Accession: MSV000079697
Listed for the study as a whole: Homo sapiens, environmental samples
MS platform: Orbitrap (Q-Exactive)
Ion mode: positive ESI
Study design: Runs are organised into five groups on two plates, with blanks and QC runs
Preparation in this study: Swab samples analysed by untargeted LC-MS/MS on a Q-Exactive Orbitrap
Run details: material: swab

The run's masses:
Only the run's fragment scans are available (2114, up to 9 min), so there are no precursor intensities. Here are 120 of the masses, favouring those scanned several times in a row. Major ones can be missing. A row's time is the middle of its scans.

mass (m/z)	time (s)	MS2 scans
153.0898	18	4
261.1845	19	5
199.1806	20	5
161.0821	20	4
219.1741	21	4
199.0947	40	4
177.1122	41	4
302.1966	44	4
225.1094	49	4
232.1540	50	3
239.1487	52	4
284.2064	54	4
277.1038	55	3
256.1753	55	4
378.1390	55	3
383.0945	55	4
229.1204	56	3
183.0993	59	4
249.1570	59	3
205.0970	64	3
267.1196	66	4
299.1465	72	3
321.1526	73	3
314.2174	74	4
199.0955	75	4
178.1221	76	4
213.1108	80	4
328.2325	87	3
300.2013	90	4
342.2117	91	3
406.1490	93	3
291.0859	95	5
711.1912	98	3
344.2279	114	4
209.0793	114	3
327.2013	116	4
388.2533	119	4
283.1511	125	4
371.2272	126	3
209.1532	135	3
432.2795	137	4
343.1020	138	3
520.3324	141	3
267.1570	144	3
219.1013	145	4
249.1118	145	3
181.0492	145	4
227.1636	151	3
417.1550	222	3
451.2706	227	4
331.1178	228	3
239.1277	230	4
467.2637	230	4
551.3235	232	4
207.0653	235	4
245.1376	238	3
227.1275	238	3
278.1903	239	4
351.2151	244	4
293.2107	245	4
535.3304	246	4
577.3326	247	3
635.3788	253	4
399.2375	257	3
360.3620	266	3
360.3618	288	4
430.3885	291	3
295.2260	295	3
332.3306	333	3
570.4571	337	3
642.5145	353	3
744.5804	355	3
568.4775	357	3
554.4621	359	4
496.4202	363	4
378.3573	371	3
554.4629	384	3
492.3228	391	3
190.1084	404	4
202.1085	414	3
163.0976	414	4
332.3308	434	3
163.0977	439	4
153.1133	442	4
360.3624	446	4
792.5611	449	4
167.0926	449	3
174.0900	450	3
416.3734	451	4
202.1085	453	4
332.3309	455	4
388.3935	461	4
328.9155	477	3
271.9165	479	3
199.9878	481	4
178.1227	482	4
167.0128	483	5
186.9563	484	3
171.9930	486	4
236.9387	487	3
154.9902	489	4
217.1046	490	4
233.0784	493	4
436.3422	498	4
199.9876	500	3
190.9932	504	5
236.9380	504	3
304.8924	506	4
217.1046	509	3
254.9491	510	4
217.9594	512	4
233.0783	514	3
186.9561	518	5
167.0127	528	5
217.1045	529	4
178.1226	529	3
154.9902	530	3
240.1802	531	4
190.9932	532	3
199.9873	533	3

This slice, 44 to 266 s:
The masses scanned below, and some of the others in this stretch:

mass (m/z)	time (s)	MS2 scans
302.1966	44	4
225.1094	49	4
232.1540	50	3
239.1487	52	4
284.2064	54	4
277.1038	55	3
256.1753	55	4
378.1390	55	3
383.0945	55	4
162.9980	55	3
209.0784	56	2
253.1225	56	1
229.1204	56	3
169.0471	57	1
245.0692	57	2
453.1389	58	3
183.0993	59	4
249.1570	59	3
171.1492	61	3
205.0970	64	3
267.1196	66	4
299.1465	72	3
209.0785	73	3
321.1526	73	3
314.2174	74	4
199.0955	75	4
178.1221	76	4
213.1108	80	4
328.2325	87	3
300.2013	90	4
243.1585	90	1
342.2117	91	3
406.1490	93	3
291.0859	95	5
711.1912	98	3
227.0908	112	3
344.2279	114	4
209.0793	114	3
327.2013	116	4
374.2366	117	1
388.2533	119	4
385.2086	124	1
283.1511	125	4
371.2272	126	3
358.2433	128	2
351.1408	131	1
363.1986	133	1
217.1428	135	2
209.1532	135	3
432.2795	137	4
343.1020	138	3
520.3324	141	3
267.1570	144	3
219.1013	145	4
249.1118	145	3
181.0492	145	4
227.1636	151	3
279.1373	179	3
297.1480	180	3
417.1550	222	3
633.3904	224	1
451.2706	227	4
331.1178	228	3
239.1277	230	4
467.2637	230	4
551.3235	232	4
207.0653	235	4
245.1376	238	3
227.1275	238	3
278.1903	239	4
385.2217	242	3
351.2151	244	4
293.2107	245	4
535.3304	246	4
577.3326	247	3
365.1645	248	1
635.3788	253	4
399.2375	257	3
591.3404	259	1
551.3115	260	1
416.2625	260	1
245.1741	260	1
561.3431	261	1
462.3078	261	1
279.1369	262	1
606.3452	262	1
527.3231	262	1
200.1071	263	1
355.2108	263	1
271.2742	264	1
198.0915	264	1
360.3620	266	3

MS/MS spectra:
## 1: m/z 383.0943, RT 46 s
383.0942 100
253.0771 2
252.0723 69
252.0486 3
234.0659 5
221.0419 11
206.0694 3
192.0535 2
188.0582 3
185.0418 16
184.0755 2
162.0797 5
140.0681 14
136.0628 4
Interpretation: Ion formula probably C15H20NaO10+.

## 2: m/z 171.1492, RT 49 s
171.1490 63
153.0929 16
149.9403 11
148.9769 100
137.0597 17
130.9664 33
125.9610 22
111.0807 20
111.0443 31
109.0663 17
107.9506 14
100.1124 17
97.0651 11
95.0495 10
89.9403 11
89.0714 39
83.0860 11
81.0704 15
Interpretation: Ion formula probably C9H19N2O+. Much of the strong signal is not assigned to this ion.

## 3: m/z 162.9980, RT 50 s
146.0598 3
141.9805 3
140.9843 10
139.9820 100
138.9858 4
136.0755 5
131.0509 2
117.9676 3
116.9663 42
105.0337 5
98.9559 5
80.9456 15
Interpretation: Reads as inorganic or metal-containing ion. Confidence 0.80.

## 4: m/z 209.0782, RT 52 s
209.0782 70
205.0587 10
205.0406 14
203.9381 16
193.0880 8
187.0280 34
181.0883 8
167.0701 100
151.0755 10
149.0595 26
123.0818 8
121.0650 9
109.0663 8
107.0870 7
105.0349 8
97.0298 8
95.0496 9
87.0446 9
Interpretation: Ion formula probably C9H14NaO4+. This scan alone may not settle the call. Confidence 0.72.
Annotated peaks: 87.0446 C4H7O2+ loss of C5H7NaO2; 95.0496 C6H7O+ loss of C3H7NaO3; 121.0650 C8H9O+; 149.0595 C9H9O2+; 151.0755 C9H11O2+; 167.0701 C9H11O3+; 209.0782 precursor

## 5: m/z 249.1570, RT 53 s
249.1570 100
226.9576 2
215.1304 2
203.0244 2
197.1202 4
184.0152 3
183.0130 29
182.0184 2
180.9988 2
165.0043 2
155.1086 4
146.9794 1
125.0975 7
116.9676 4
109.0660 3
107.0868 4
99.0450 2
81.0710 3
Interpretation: The ion is C12H22N2NaO2+. This scan alone may not settle the call.

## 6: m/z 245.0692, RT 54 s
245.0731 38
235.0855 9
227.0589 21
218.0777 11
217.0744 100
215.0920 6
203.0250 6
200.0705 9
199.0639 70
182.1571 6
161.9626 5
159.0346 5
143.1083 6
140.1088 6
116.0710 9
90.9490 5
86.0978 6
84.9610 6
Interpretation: Reads as metal adduct ion. Confidence 0.85.

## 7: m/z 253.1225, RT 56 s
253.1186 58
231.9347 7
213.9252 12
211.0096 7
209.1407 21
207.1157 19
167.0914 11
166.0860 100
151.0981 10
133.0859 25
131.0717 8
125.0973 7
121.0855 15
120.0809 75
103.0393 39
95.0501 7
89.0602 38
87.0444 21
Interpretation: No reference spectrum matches. Formula: undetermined. Low-mass fragments fit 120.0809 C8H10N+, 103.0393 C4H7O3+, 89.0602 C4H9O2+, 87.0444 C4H7O2+. Often a marker: 120.0809 (phenylalanine immonium), 89.0602 (polyethylene glycol unit); isomers are possible.

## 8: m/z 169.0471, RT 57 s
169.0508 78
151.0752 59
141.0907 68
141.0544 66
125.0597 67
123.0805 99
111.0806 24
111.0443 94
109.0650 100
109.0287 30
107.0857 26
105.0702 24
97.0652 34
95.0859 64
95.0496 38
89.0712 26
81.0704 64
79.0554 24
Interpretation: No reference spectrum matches. Formula: undetermined. Low-mass fragments fit 97.0652 C6H9O+, 89.0712 C3H9N2O+.

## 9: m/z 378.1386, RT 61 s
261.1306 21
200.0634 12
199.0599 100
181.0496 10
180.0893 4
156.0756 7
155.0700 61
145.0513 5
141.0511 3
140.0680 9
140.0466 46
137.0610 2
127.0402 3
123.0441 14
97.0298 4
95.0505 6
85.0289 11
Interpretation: [M+NH4]+ of C15H20O10: Glucosyringic acid, COc1cc(C(=O)O)cc(OC)c1OC1OC(CO)C(O)C(O)C1O, or an isomer much like it. Confidence 0.94.
Annotated peaks: 85.0289 C4H5O2+; 123.0441 C7H7O2+; 140.0466 C7H8O3+•; 155.0700 C8H11O3+; 181.0496 C9H9O4+ loss of C6H15NO6; 199.0599 C9H11O5+ loss of C6H13NO5
Ranked candidates for C15H20O10 [M+NH4]+: Glucosyringic acid, COc1cc(C(=O)O)cc(OC)c1OC1OC(CO)C(O)C(O)C1O 0.40; Benzoic acid + 1O, 2MeO, O-Hex, COc1cc(C(=O)OC2OC(CO)C(O)C(O)C2O)cc(OC)c1O 0.12; none of these 0.48

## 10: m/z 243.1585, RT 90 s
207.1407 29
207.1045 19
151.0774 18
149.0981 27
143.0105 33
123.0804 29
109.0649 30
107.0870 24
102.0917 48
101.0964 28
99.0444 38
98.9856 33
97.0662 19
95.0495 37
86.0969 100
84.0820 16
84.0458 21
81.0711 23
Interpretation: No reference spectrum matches. Formula: undetermined. Low-mass fragments fit 123.0804 C8H11O+, 109.0649 C7H9O+, 101.0964 C6H13O+, 99.0444 C5H7O2+, 95.0495 C6H7O+, 86.0969 C5H12N+. Often a marker: 86.0969 (leucine or isoleucine immonium); isomers are possible.

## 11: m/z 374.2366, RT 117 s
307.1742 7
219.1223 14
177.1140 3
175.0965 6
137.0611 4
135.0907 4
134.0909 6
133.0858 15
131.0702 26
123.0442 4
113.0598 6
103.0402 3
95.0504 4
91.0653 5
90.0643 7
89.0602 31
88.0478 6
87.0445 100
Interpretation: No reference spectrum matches. Candidate ion formulas, none certain: C19H36NO4S+, score 0.19. Low-mass fragments fit 131.0702 C6H11O3+, 113.0598 C6H9O2+, 89.0602 C4H9O2+, 87.0445 C4H7O2+. Often a marker: 89.0602 (polyethylene glycol unit); isomers are possible.

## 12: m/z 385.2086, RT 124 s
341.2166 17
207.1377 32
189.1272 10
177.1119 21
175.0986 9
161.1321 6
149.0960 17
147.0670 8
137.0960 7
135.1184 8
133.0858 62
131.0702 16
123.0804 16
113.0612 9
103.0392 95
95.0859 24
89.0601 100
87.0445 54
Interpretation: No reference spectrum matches. Formula: undetermined. Low-mass fragments fit 161.1321 C12H17+, 149.0960 C10H13O+, 137.0960 C9H13O+, 131.0702 C6H11O3+, 123.0804 C8H11O+, 103.0392 C4H7O3+, 95.0859 C7H11+, 89.0601 C4H9O2+, 87.0445 C4H7O2+. Often a marker: 89.0601 (polyethylene glycol unit); isomers are possible.

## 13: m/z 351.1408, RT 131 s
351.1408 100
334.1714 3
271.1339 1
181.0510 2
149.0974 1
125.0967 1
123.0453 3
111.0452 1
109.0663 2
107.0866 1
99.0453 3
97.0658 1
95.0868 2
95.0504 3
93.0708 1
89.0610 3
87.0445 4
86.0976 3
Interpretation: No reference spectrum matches. Formula: undetermined. Low-mass fragments fit 125.0967 C8H13O+, 87.0445 C4H7O2+.

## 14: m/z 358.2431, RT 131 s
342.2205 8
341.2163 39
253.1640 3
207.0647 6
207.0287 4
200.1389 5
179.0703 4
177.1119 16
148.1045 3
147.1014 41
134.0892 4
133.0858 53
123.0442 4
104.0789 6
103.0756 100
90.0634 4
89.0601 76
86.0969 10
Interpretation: [M+NH4]+ of C15H32O8, probably COCCOCCOCCOCCOCCOCCOCCO. Confidence 0.76. Likely class: Organooxygen compounds.
Annotated peaks: 89.0601 C4H9O2+; 103.0756 C5H11O2+ from *CCOCCOC; 123.0442 C7H7O2+; 147.1014 C7H15O3+ from *CCOCCOCCOC; 177.1119 C8H17O4+; 179.0703 C10H11O3+; 341.2163 C15H33O8+ loss of NH3
Ranked candidates for C15H32O8 [M+NH4]+: COCCOCCOCCOCCOCCOCCOCCO 0.76; none of these 0.24

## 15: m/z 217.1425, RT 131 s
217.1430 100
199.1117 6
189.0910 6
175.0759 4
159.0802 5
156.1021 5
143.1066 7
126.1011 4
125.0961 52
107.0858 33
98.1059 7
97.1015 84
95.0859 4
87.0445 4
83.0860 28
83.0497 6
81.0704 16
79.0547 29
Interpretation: A weak lead: MG 8:0;O, C11H22O5, [M+H-H2O]+. Confidence 0.69.
Annotated peaks: 79.0547 C6H7+; 81.0704 C6H9+ loss of C5H12O4; 83.0497 C5H7O+ loss of C6H14O3; 83.0860 C6H11+ loss of C5H10O4; 87.0445 C4H7O2+ loss of C7H14O2; 95.0859 C7H11+ loss of C4H10O4; 97.1015 C7H13+ loss of C4H8O4; 107.0858 C8H11+; 125.0961 C8H13O+ loss of C3H8O3; 143.1066 C8H15O2+ loss of C3H6O2; 217.1430 precursor

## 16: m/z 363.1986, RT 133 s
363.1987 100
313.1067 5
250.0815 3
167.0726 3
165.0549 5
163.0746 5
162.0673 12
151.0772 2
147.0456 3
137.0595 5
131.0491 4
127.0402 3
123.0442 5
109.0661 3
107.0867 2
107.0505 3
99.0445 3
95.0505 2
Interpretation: Comes out with scan 14, and the two masses fit one molecule, C15H32O8, as [M+NH4]+ there and [M+Na]+ here. Tentatively COCCOCCOCCOCCOCCOCCOCCO (C15H32O8, [M+Na]+). Confidence 0.70. Likely class: Organooxygen compounds. Another ion of the same compound would help confirm this.
Annotated peaks: 99.0445 C5H7O2+; 123.0442 C7H7O2+; 131.0491 C9H7O+; 137.0595 C8H9O2+; 162.0673 C10H10O2+•; 163.0746 C10H11O2+; 165.0549 C9H9O3+; 363.1987 precursor

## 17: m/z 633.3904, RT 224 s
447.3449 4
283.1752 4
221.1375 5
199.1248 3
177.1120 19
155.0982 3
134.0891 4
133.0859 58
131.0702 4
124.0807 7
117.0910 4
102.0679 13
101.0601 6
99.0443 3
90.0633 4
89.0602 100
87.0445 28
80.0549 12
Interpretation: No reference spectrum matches. Formula: undetermined. Low-mass fragments fit 101.0601 C5H9O2+, 89.0602 C4H9O2+, 87.0445 C4H7O2+. Often a marker: 89.0602 (polyethylene glycol unit); isomers are possible.

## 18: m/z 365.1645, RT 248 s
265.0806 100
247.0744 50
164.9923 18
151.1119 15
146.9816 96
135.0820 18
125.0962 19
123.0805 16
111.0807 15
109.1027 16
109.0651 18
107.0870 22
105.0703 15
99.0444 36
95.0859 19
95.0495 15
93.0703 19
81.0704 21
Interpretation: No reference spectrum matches. Formula: undetermined. Low-mass fragments fit 151.1119 C10H15O+, 125.0962 C8H13O+, 123.0805 C8H11O+, 111.0807 C7H11O+, 109.0651 C7H9O+, 105.0703 C8H9+, 99.0444 C5H7O2+, 95.0859 C7H11+, 95.0495 C6H7O+, 93.0703 C7H9+, 81.0704 C6H9+.

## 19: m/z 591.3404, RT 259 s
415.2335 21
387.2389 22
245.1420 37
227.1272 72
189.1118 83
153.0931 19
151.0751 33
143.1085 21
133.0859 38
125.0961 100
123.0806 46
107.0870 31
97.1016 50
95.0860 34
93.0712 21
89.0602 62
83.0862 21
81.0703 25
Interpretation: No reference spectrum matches. Formula: undetermined. Low-mass fragments fit 125.0961 C8H13O+, 123.0806 C8H11O+, 97.1016 C7H13+, 95.0860 C7H11+, 89.0602 C4H9O2+, 83.0862 C6H11+, 81.0703 C6H9+. Often a marker: 89.0602 (polyethylene glycol unit); isomers are possible.

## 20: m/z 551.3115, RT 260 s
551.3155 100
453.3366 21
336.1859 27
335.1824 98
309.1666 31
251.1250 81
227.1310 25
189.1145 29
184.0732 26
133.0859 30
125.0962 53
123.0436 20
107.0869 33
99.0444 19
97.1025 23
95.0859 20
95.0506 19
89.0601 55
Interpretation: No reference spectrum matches. Formula: undetermined. Mass differences fit H3PO4 to 453.3366. Low-mass fragments fit 125.0962 C8H13O+, 99.0444 C5H7O2+, 95.0859 C7H11+, 89.0601 C4H9O2+. Often a marker: 89.0601 (polyethylene glycol unit); isomers are possible.

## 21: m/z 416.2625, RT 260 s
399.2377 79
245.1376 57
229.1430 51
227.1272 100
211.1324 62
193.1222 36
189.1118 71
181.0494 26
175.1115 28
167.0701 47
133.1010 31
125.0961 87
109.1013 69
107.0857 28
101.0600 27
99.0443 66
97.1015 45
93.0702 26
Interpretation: Likely formula C21H34O7 ([M+NH4]+, ion C21H38NO7+). Confidence 0.85.
Annotated peaks: 93.0702 C7H9+; 97.1015 C7H13+; 99.0443 C5H7O2+; 101.0600 C5H9O2+; 107.0857 C8H11+; 109.1013 C8H13+; 125.0961 C8H13O+; 167.0701 C9H11O3+; 175.1115 C12H15O+; 181.0494 C9H9O4+; 189.1118 C9H17O4+; 193.1222 C12H17O2+; 211.1324 C12H19O3+; 227.1272 C12H19O4+ loss of C9H19NO3; 229.1430 C12H21O4+ loss of C9H17NO3; 245.1376 C12H21O5+ loss of C9H17NO2; 399.2377 C21H35O7+ loss of NH3

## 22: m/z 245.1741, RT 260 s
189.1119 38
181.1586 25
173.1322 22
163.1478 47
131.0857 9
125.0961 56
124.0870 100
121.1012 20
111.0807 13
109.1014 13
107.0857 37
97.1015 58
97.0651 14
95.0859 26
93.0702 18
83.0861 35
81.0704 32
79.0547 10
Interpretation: [M+H]+ of C13H24O4; a weak lead is Brassylic acid, O=C(O)CCCCCCCCCCCC(=O)O or something close to it. Confidence 0.51. Likely class: Fatty Acyls.
Annotated peaks: 79.0547 C6H7+; 81.0704 C6H9+ loss of C7H16O4; 83.0861 C6H11+ loss of C7H14O4; 93.0702 C7H9+; 95.0859 C7H11+ loss of C6H14O4; 97.0651 C6H9O+ loss of C7H16O3; 97.1015 C7H13+ loss of C6H12O4; 107.0857 C8H11+; 109.1014 C8H13+ loss of C5H12O4; 111.0807 C7H11O+ loss of C6H14O3; 121.1012 C9H13+; 125.0961 C8H13O+ loss of C5H12O3; 131.0857 C10H11+; 163.1478 C12H19+; 173.1322 C13H17+; 181.1586 C12H21O+ loss of CH2O2 + H2O; 189.1119 C9H17O4+ loss of C4H8

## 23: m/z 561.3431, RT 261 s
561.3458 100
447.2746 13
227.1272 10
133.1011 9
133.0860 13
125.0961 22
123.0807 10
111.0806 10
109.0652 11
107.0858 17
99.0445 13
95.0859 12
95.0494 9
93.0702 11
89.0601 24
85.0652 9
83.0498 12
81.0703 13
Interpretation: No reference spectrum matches. Candidate ion formulas, none certain: C32H49O8+, score 0.42. Low-mass fragments fit 125.0961 C8H13O+, 123.0807 C8H11O+, 111.0806 C7H11O+, 109.0652 C7H9O+, 107.0858 C8H11+, 99.0445 C5H7O2+, 95.0859 C7H11+, 95.0494 C6H7O+, 93.0702 C7H9+, 89.0601 C4H9O2+, 85.0652 C5H9O+, 83.0498 C5H7O+, 81.0703 C6H9+. Often a marker: 89.0601 (polyethylene glycol unit); isomers are possible.

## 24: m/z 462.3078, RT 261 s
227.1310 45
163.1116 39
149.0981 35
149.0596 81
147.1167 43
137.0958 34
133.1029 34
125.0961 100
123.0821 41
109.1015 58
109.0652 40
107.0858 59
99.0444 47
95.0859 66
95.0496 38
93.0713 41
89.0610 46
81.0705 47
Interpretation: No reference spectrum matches. Formula: undetermined. Low-mass fragments fit 163.1116 C11H15O+, 147.1167 C11H15+, 125.0961 C8H13O+, 109.1015 C8H13+, 109.0652 C7H9O+, 107.0858 C8H11+, 99.0444 C5H7O2+, 95.0859 C7H11+, 95.0496 C6H7O+, 81.0705 C6H9+.

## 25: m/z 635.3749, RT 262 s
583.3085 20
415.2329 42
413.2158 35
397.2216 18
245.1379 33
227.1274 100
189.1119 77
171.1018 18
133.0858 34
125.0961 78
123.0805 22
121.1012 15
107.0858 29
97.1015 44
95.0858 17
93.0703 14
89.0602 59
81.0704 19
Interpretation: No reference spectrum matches. Candidate ion formulas, none certain: C30H55N2O12+, score 0.12. Low-mass fragments fit 171.1018 C9H15O3+, 125.0961 C8H13O+, 123.0805 C8H11O+, 121.1012 C9H13+, 107.0858 C8H11+, 97.1015 C7H13+, 95.0858 C7H11+, 93.0703 C7H9+, 89.0602 C4H9O2+, 81.0704 C6H9+. Often a marker: 89.0602 (polyethylene glycol unit); isomers are possible.

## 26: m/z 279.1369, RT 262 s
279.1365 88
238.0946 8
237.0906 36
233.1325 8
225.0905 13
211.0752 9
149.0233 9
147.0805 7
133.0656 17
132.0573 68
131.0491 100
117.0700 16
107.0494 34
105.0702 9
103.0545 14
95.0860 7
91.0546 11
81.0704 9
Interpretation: Ion formula probably C19H19O2+. Confidence 0.68.
Annotated peaks: 81.0704 C6H9+ loss of C13H10O2; 91.0546 C7H7+ loss of C12H12O2; 95.0860 C7H11+ loss of C12H8O2; 103.0545 C8H7+ loss of C11H12O2; 105.0702 C8H9+ loss of C11H10O2; 107.0494 C7H7O+ loss of C12H12O; 117.0700 C9H9+ loss of C10H10O2; 131.0491 C9H7O+ loss of C10H12O; 132.0573 C9H8O+•; 133.0656 C9H9O+ loss of C10H10O; 147.0805 C10H11O+ loss of C9H8O; 211.0752 C14H11O2+ loss of C5H8; 225.0905 C15H13O2+ loss of C4H6; 233.1325 C18H17+ loss of CH2O2; 237.0906 C16H13O2+ loss of C3H6; 279.1365 precursor

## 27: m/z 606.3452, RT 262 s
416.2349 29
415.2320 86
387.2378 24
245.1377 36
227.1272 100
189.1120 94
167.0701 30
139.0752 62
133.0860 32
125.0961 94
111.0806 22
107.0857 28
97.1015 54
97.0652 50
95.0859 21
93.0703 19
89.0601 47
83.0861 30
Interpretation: Ion formula probably C29H52NO12+.
Annotated peaks: 83.0861 C6H11+; 89.0601 C4H9O2+; 93.0703 C7H9+; 95.0859 C7H11+; 97.0652 C6H9O+; 97.1015 C7H13+; 107.0857 C8H11+; 111.0806 C7H11O+; 125.0961 C8H13O+; 139.0752 C8H11O2+; 167.0701 C9H11O3+; 189.1120 C9H17O4+; 227.1272 C12H19O4+; 245.1377 C12H21O5+; 387.2378 C20H35O7+; 415.2320 C21H35O8+ loss of C8H17NO4

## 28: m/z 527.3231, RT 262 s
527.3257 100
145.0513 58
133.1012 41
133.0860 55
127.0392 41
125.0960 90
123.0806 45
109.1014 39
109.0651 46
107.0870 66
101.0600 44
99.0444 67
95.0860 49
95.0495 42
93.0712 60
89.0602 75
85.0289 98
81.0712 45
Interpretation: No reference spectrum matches. Formula: undetermined. Low-mass fragments fit 127.0392 C6H7O3+, 125.0960 C8H13O+, 123.0806 C8H11O+, 109.1014 C8H13+, 109.0651 C7H9O+, 101.0600 C5H9O2+, 99.0444 C5H7O2+, 95.0860 C7H11+, 95.0495 C6H7O+, 89.0602 C4H9O2+, 85.0289 C4H5O2+. Often a marker: 89.0602 (polyethylene glycol unit); isomers are possible.

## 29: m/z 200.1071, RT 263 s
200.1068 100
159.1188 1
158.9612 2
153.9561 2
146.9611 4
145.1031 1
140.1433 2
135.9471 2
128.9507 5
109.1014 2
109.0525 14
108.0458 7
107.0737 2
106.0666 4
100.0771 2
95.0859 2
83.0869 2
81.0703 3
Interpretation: The ion is C13H14NO+. This scan alone may not settle the call.

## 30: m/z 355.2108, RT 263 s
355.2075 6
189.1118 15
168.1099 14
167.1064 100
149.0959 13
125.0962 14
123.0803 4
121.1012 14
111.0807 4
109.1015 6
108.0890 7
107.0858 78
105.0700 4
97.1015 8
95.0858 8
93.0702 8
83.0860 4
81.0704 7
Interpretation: Likely formula C19H30O6 ([M+H]+, ion C19H31O6+). Confidence 0.87.
Annotated peaks: 81.0704 C6H9+; 83.0860 C6H11+; 93.0702 C7H9+; 95.0858 C7H11+; 97.1015 C7H13+; 107.0858 C8H11+; 109.1015 C8H13+; 121.1012 C9H13+; 125.0962 C8H13O+; 149.0959 C10H13O+; 167.1064 C10H15O2+ loss of C9H16O4; 189.1118 C9H17O4+ loss of C10H14O2; 355.2075 precursor

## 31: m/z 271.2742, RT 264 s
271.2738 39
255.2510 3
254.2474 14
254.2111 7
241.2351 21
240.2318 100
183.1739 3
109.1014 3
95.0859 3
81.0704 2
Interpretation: [M+H]+ of C16H34N2O; a weak lead is N-[3-(methylamino)propyl]dodecanamide, CCCCCCCCCCCC(=O)NCCCNC or something close to it. Confidence 0.65.
Annotated peaks: 240.2318 C15H30NO+ loss of CH5N; 254.2474 C16H32NO+ loss of NH3; 271.2738 precursor

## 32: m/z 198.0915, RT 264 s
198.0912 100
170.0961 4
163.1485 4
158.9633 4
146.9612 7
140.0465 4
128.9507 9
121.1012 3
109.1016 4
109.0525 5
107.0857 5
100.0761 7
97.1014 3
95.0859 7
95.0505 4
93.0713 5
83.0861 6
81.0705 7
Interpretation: The ion is C13H12NO+. This scan alone may not settle the call.

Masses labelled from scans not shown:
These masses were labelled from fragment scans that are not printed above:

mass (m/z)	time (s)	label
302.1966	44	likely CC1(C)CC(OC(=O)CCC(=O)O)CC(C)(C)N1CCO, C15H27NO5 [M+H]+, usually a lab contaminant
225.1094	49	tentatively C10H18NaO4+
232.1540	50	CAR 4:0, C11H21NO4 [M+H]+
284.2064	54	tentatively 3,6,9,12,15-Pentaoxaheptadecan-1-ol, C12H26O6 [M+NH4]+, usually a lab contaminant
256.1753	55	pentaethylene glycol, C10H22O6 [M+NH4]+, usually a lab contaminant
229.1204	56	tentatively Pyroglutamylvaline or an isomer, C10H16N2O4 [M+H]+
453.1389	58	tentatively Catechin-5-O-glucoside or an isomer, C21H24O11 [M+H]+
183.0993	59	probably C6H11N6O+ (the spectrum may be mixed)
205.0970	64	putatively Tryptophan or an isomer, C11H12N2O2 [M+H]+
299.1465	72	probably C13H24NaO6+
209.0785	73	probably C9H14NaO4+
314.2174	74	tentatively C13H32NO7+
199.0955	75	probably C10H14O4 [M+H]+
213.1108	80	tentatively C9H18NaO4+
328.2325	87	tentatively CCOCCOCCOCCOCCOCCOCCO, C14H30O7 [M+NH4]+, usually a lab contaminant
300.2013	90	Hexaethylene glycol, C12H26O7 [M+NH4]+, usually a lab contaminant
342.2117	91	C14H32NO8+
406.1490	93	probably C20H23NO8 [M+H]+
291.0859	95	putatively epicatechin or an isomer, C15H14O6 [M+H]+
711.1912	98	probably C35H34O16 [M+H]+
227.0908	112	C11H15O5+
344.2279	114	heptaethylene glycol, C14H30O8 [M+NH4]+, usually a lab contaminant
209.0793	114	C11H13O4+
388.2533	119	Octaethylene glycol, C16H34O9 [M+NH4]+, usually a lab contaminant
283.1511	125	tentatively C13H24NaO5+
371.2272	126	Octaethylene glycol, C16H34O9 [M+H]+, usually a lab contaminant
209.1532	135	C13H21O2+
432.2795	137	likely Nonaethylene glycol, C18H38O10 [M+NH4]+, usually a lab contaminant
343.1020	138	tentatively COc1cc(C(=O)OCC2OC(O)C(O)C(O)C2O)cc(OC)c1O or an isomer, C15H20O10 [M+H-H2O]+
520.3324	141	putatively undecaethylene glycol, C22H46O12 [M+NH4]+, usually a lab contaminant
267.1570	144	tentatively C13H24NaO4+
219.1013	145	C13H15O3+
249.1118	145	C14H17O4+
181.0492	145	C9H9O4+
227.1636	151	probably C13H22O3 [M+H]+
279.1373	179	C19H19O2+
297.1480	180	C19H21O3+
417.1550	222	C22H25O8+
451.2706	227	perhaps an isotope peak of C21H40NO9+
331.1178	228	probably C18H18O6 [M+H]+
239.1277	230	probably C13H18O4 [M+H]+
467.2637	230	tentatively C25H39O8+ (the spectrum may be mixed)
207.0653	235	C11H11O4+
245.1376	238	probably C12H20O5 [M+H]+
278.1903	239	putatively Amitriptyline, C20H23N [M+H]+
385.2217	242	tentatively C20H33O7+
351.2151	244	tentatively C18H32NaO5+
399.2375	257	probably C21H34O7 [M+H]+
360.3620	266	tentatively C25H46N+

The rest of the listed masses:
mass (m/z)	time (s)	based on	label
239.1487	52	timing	probably [M+H]+ of the molecule that gives 256.1753 (pentaethylene glycol), usually a lab contaminant
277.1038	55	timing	probably [M+K]+ of the molecule that gives 256.1753 (pentaethylene glycol), usually a lab contaminant
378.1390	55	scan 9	Glucosyringic acid or an isomer, C15H20O10 [M+NH4]+
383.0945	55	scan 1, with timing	probably [M+Na]+ of the molecule that gives 378.1390 (Glucosyringic acid or an isomer)
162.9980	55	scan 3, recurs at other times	probably an inorganic or metal-containing ion (perhaps background, or a peak's tail)
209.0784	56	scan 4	tentatively C9H14NaO4+
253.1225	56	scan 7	unknown
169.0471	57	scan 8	unknown
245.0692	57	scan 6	probably a metal adduct ion
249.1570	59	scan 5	probably C12H22N2NaO2+
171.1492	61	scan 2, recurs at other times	tentatively C9H19N2O+ (the spectrum may be mixed) (perhaps background, or a peak's tail)
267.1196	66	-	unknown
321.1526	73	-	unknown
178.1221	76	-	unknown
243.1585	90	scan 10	unknown
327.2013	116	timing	probably [M+H]+ of the molecule that gives 344.2279 (heptaethylene glycol), usually a lab contaminant
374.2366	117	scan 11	unknown
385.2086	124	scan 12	unknown
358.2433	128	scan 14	likely COCCOCCOCCOCCOCCOCCOCCO, C15H32O8 [M+NH4]+, usually a lab contaminant
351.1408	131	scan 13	unknown
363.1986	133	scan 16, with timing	probably [M+Na]+ of the molecule that gives 358.2433 (likely COCCOCCOCCOCCOCCOCCOCCO), usually a lab contaminant
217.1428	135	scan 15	tentatively MG 8:0;O, C11H22O5 [M+H-H2O]+
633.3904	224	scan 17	unknown
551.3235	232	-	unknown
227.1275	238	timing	probably [M+H-H2O]+ of the molecule that gives 245.1376 (C12H20O5)
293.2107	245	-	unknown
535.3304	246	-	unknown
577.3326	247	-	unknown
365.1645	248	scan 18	unknown
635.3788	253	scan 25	unknown
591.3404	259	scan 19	unknown
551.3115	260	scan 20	unknown
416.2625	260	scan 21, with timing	probably [M+NH4]+ of the molecule that gives 399.2375 (C21H34O7)
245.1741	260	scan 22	tentatively Brassylic acid or an isomer, C13H24O4 [M+H]+, usually a lab contaminant
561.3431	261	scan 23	unknown
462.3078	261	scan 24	unknown
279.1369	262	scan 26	tentatively C19H19O2+
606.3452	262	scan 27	tentatively C29H52NO12+
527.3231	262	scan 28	unknown
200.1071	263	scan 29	probably C13H14NO+
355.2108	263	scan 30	probably C19H30O6 [M+H]+
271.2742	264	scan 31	tentatively N-[3-(methylamino)propyl]dodecanamide or an isomer, C16H34N2O [M+H]+, usually a lab contaminant
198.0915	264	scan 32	probably C13H12NO+

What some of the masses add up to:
- At 55 s, 3 masses probably come from one molecule, pentaethylene glycol (C10H22O6), usually a lab contaminant: 256.1753 [M+NH4]+, 239.1487 [M+H]+ and 277.1038 [M+K]+.
- At 55 s, 2 masses probably come from one molecule, Glucosyringic acid or an isomer (C15H20O10): 378.1390 [M+NH4]+ and 383.0945 [M+Na]+.
- At 114 s, 2 masses probably come from one molecule, heptaethylene glycol (C14H30O8), usually a lab contaminant: 344.2279 [M+NH4]+ and 327.2013 [M+H]+.
- At 128 s, 2 masses probably come from one molecule, likely COCCOCCOCCOCCOCCOCCOCCO (C15H32O8), usually a lab contaminant: 358.2433 [M+NH4]+ and 363.1986 [M+Na]+.
- At 238 s, 2 masses probably come from one molecule, C12H20O5: 245.1376 [M+H]+ and 227.1275 [M+H-H2O]+.
- At 257 s, 2 masses probably come from one molecule, C21H34O7: 399.2375 [M+H]+ and 416.2625 [M+NH4]+.